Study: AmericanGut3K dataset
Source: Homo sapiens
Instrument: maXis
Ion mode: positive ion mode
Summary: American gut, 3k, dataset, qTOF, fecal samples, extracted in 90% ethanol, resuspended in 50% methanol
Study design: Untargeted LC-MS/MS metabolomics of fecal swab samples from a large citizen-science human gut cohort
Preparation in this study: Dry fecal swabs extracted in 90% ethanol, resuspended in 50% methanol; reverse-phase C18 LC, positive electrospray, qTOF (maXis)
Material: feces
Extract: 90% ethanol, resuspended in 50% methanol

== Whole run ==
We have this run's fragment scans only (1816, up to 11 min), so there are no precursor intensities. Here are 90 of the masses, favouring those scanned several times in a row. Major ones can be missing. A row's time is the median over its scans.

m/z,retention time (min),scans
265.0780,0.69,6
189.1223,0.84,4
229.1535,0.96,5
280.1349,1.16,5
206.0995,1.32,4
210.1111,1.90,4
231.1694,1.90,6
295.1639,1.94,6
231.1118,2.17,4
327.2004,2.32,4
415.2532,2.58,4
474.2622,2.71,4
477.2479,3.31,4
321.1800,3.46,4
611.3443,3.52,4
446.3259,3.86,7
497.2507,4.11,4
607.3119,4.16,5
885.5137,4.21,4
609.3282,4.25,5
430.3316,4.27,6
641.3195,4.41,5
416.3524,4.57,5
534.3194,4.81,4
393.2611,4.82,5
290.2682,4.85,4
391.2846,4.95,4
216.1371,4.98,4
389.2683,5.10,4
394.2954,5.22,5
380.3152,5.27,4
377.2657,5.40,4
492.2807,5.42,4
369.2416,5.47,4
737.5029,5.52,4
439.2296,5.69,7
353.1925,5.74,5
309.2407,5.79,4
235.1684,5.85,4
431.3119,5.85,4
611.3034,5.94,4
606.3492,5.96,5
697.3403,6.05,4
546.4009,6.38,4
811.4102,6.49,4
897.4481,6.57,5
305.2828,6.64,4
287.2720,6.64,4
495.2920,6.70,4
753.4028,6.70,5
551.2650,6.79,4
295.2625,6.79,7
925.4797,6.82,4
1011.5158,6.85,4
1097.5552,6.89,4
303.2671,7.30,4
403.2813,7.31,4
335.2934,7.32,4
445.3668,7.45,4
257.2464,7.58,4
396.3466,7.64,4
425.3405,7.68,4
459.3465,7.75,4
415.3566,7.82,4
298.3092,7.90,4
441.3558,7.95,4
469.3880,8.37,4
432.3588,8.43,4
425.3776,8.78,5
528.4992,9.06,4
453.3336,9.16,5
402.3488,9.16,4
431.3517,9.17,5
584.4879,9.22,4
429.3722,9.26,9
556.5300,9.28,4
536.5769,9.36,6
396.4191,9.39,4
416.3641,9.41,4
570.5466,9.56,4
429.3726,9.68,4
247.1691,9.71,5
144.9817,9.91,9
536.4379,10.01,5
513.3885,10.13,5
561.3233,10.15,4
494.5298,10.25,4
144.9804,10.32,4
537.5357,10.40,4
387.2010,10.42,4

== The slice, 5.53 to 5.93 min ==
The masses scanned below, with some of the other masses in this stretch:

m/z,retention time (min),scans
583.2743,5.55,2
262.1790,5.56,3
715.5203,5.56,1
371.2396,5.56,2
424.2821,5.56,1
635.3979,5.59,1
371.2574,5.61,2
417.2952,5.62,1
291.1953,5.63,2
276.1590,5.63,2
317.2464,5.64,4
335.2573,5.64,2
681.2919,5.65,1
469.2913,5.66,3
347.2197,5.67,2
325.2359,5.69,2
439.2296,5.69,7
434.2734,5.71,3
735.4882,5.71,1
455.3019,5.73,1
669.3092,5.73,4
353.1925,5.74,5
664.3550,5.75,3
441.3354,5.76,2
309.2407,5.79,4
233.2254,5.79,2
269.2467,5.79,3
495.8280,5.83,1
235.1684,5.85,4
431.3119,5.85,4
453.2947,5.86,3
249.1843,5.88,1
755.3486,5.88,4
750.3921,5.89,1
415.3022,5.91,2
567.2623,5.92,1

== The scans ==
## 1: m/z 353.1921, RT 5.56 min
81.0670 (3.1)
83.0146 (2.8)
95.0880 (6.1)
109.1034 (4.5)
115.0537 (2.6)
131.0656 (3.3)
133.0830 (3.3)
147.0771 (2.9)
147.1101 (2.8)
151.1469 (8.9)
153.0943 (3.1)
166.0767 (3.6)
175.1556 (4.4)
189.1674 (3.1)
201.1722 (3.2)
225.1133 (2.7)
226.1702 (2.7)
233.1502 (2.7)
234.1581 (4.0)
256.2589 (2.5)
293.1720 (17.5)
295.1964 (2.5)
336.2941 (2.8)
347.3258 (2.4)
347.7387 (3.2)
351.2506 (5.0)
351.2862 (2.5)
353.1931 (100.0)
Mass differences fit C2H4O2 to 293.1720. Composition C17H30NaO6+; not identified further. A better scan would help confirm this.

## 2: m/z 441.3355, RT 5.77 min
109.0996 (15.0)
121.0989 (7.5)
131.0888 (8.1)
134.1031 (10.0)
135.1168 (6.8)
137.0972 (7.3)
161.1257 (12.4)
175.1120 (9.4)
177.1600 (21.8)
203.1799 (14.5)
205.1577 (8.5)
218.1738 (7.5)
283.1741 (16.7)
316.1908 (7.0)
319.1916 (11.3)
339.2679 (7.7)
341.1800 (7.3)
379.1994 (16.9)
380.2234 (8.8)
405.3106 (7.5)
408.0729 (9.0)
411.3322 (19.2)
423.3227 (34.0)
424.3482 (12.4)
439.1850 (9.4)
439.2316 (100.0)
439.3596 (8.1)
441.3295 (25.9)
Mass differences fit H2O to 423.3227. Fragments: 423.3227 C29H43O2+, 339.2679 C24H35O+, 205.1577 C14H21O+, 203.1799 C15H23+, 175.1120 C12H15O+, 135.1168 C10H15+. Tentative composition C29H45O3+. Some main peaks are unassigned, so the spectrum may be mixed.

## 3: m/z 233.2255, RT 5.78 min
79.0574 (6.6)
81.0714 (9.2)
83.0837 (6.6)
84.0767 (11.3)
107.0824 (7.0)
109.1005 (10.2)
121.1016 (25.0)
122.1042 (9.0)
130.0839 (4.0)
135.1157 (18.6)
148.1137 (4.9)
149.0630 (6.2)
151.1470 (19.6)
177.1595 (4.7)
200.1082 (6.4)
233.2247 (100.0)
Fragment formulas: 151.1470 C11H19+, 135.1157 C10H15+, 121.1016 C9H13+. Tentative composition C17H29+.

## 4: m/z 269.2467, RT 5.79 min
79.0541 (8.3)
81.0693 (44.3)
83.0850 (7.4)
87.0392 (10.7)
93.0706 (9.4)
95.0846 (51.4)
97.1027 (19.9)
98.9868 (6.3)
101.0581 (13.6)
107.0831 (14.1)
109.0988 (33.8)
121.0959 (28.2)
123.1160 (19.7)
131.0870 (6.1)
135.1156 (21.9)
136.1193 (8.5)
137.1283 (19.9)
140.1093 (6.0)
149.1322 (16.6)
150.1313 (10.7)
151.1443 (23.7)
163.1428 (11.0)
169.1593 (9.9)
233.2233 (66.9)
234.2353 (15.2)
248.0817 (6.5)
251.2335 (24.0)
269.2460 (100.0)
Tentative composition C17H33O2+. A better scan would help confirm this.

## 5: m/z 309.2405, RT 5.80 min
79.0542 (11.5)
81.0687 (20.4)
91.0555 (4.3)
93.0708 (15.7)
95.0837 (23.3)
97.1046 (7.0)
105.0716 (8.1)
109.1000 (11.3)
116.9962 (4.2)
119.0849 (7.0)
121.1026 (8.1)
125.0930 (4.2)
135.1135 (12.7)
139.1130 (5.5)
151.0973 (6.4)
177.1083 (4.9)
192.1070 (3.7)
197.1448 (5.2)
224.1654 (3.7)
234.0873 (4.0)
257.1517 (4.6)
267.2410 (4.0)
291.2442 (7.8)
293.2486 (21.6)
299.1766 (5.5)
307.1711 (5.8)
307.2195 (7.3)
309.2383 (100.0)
By mass alone: 119.0849 C9H11+, 79.0542 C6H7+. No formula scored well. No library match.

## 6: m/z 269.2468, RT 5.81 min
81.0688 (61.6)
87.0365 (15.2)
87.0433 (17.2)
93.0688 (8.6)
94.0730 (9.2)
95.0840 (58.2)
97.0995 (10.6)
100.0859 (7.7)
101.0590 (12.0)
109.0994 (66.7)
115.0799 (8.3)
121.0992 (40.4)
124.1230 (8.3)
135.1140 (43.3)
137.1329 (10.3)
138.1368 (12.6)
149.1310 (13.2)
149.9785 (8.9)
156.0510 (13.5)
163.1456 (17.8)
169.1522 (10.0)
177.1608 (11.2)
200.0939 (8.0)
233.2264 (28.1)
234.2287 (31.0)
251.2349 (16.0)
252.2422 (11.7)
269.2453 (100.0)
Mass differences fit H2O to 251.2349, 2 H2O to 233.2264. Composition C17H33O2+; not identified further. A better scan would help confirm this. Some main peaks are unassigned, so the spectrum may be mixed.

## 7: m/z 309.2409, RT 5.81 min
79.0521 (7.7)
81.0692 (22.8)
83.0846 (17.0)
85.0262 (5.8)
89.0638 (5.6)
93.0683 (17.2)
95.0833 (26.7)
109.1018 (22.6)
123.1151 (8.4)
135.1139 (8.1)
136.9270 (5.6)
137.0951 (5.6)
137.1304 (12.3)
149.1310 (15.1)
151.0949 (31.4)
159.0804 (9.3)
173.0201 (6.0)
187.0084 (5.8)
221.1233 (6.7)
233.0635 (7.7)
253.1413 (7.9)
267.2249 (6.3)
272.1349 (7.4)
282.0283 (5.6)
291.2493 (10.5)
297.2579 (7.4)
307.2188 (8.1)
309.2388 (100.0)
By mass alone: 109.1018 C8H13+, 83.0846 C6H11+, 81.0692 C6H9+. No formula scored well. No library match.

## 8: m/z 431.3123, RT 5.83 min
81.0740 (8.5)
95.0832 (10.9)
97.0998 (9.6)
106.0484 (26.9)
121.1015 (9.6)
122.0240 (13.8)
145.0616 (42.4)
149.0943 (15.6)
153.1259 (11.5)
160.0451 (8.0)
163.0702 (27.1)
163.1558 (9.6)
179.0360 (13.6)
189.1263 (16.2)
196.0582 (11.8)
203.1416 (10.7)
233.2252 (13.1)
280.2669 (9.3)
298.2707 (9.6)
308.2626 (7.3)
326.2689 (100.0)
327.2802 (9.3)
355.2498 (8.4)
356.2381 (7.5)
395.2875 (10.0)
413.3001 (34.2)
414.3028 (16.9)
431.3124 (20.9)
Mass differences fit H2O to 413.3001. By mass alone: 163.1558 C6H19N4O+, 121.1015 C9H13+. No formula scored well. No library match.

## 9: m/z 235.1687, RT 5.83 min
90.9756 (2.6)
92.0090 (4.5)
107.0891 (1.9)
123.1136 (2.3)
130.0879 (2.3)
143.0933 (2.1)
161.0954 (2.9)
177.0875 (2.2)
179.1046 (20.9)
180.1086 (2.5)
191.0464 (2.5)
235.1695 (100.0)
Composition C15H23O2+; not identified further.

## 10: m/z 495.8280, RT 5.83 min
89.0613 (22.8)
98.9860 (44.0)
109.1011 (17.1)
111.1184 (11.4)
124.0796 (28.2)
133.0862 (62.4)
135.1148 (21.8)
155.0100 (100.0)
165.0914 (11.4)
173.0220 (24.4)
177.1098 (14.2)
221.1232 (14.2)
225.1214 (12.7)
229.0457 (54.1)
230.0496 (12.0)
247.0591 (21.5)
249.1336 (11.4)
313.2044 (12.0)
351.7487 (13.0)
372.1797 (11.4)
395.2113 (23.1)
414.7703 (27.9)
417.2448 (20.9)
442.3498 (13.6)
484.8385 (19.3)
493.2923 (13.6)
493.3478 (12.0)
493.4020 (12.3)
By mass alone: 165.0914 C10H13O2+, 133.0862 C6H13O3+, 109.1011 C8H13+. Possible markers: 133.0862 (polyethylene glycol unit). No formula scored well. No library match.

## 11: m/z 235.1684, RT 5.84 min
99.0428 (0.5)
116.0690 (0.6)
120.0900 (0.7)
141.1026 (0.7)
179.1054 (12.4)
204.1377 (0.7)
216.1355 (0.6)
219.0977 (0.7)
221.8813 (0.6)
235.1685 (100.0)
Mass differences fit C4H8 to 179.1054. Tentative composition C15H23O2+.

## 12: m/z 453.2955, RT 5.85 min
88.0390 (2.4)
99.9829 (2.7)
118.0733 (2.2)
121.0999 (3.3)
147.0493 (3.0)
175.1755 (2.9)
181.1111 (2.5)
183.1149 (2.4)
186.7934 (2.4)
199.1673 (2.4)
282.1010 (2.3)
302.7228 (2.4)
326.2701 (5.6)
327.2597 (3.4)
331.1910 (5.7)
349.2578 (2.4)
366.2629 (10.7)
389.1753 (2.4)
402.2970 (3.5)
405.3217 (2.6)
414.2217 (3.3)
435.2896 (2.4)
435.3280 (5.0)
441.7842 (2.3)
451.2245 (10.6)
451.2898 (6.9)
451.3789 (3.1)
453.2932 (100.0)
By mass alone: 88.0390 C3H6NO2+. No formula scored well. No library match.

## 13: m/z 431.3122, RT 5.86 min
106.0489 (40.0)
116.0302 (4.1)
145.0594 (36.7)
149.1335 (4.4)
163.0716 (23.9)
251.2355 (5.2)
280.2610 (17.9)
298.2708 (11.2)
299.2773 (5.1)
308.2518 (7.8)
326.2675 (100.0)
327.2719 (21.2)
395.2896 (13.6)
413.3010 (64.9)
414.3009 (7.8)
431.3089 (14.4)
Assigned ions: 413.3010 C22H41N2O5+, 326.2675 C19H36NO3+. C22H43N2O6+; most likely C22H42N2O6 as [M+H]+. No structure assigned. Class: Carboxylic acids and derivatives.
Candidates for C22H42N2O6 [M+H]+, with the chance of each: N-3-hydroxy-13-methyl-hexadecanoyl glycyl-serine, CC(C)CCCCCCCCCCCC(O)CC(=O)NCC(=O)NC(CO)C(=O)O 0.46; CCCCCCCCCCCCCCC(O)CC(=O)NCC(=O)NC(CO)C(=O)O (in silico) 0.04; not listed 0.50

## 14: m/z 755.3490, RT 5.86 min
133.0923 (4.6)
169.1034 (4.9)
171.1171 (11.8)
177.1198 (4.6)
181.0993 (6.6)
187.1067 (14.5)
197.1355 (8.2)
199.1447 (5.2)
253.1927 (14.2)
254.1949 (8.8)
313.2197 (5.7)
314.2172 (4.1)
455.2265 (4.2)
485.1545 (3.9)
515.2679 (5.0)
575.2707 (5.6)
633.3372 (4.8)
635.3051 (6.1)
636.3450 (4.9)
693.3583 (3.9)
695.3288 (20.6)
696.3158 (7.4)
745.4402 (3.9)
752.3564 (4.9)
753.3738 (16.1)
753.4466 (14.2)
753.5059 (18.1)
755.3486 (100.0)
Mass differences fit C2H4O2 to 695.3288. By mass alone: 171.1171 C13H15+. No formula scored well. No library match.

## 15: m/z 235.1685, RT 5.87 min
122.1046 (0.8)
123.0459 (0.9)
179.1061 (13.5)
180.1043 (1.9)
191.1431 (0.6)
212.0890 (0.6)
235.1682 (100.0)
Mass differences fit C4H8 to 179.1061. C15H23O2+; most likely C15H22O2 as [M+H]+. No structure assigned. A better scan would help confirm this.

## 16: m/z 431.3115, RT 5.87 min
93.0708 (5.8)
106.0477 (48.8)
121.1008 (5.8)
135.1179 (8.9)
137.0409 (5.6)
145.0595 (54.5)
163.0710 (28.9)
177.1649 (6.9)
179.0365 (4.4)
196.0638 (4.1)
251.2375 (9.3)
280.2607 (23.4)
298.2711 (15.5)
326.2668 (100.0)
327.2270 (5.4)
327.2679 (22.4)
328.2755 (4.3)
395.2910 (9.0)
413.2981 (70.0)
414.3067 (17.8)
Fragments: 413.2981 C22H41N2O5+, 326.2668 C19H36NO3+, 145.0595 C5H9N2O3+. C22H43N2O6+; most likely C22H42N2O6 as [M+H]+. No structure assigned.
Candidates for C22H42N2O6 [M+H]+, with the chance of each: N-3-hydroxy-13-methyl-hexadecanoyl glycyl-serine, CC(C)CCCCCCCCCCCC(O)CC(=O)NCC(=O)NC(CO)C(=O)O 0.46; CCCCCCCCCCCCCCC(O)CC(=O)NCC(=O)NC(CO)C(=O)O (in silico) 0.04; not listed 0.50

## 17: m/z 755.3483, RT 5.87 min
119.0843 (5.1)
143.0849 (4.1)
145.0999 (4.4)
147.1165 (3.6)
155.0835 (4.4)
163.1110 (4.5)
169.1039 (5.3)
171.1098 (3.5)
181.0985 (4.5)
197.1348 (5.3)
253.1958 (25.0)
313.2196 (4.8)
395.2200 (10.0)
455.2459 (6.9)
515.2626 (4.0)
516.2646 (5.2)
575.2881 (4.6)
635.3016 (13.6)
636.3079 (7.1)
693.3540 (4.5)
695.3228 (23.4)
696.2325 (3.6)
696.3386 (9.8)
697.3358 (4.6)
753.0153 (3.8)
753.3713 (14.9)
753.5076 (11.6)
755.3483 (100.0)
Mass differences fit C2H4O2 to 695.3228. By mass alone: 147.1165 C11H15+, 143.0849 C11H11+. No formula scored well. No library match.

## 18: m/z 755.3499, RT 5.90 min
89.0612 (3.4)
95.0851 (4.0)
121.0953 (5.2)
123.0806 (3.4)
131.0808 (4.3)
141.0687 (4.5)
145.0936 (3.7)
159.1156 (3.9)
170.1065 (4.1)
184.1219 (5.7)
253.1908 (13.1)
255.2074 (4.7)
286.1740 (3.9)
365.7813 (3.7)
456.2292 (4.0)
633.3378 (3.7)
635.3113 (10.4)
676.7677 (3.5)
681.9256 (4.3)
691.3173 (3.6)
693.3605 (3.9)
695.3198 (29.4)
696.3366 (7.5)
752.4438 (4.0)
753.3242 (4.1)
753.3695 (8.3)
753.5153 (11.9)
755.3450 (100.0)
By mass alone: 131.0808 C5H11N2O2+, 123.0806 C8H11O+, 95.0851 C7H11+. No formula scored well. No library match.

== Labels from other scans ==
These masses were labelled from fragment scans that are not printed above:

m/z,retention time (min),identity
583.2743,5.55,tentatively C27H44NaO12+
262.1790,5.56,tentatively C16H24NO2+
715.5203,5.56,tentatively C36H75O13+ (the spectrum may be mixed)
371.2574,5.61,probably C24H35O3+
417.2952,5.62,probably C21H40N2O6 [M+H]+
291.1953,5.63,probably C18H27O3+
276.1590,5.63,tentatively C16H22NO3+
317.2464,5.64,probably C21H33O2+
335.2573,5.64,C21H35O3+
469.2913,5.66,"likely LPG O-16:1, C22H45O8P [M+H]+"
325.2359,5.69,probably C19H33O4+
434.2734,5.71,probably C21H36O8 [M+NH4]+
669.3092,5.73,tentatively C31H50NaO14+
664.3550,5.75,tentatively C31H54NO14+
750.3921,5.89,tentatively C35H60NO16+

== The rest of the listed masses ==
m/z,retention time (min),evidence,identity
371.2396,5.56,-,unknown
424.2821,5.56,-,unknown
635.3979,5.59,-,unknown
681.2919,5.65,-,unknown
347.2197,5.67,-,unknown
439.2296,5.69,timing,probably [M+Na]+ of the molecule that gives 434.2734 (C21H36O8)
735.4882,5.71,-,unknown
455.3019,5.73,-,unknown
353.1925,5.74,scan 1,probably C17H30NaO6+
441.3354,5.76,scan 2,tentatively C29H45O3+ (the spectrum may be mixed)
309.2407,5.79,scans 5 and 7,unknown
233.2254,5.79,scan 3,tentatively C17H29+
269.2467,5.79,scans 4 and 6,tentatively C17H33O2+
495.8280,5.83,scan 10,unknown
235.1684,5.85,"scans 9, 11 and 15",probably C15H22O2 [M+H]+
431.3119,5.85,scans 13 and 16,probably C22H42N2O6 [M+H]+
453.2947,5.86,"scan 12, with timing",probably [M+Na]+ of the molecule that gives 431.3119 (C22H42N2O6)
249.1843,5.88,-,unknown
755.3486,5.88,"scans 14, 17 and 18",unknown
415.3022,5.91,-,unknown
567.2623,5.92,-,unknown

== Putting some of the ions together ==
- At 5.71 min, 2 masses probably come from one molecule, C21H36O8: 434.2734 [M+NH4]+ and 439.2296 [M+Na]+.
- At 5.85 min, 2 masses probably come from one molecule, C22H42N2O6: 431.3119 [M+H]+ and 453.2947 [M+Na]+.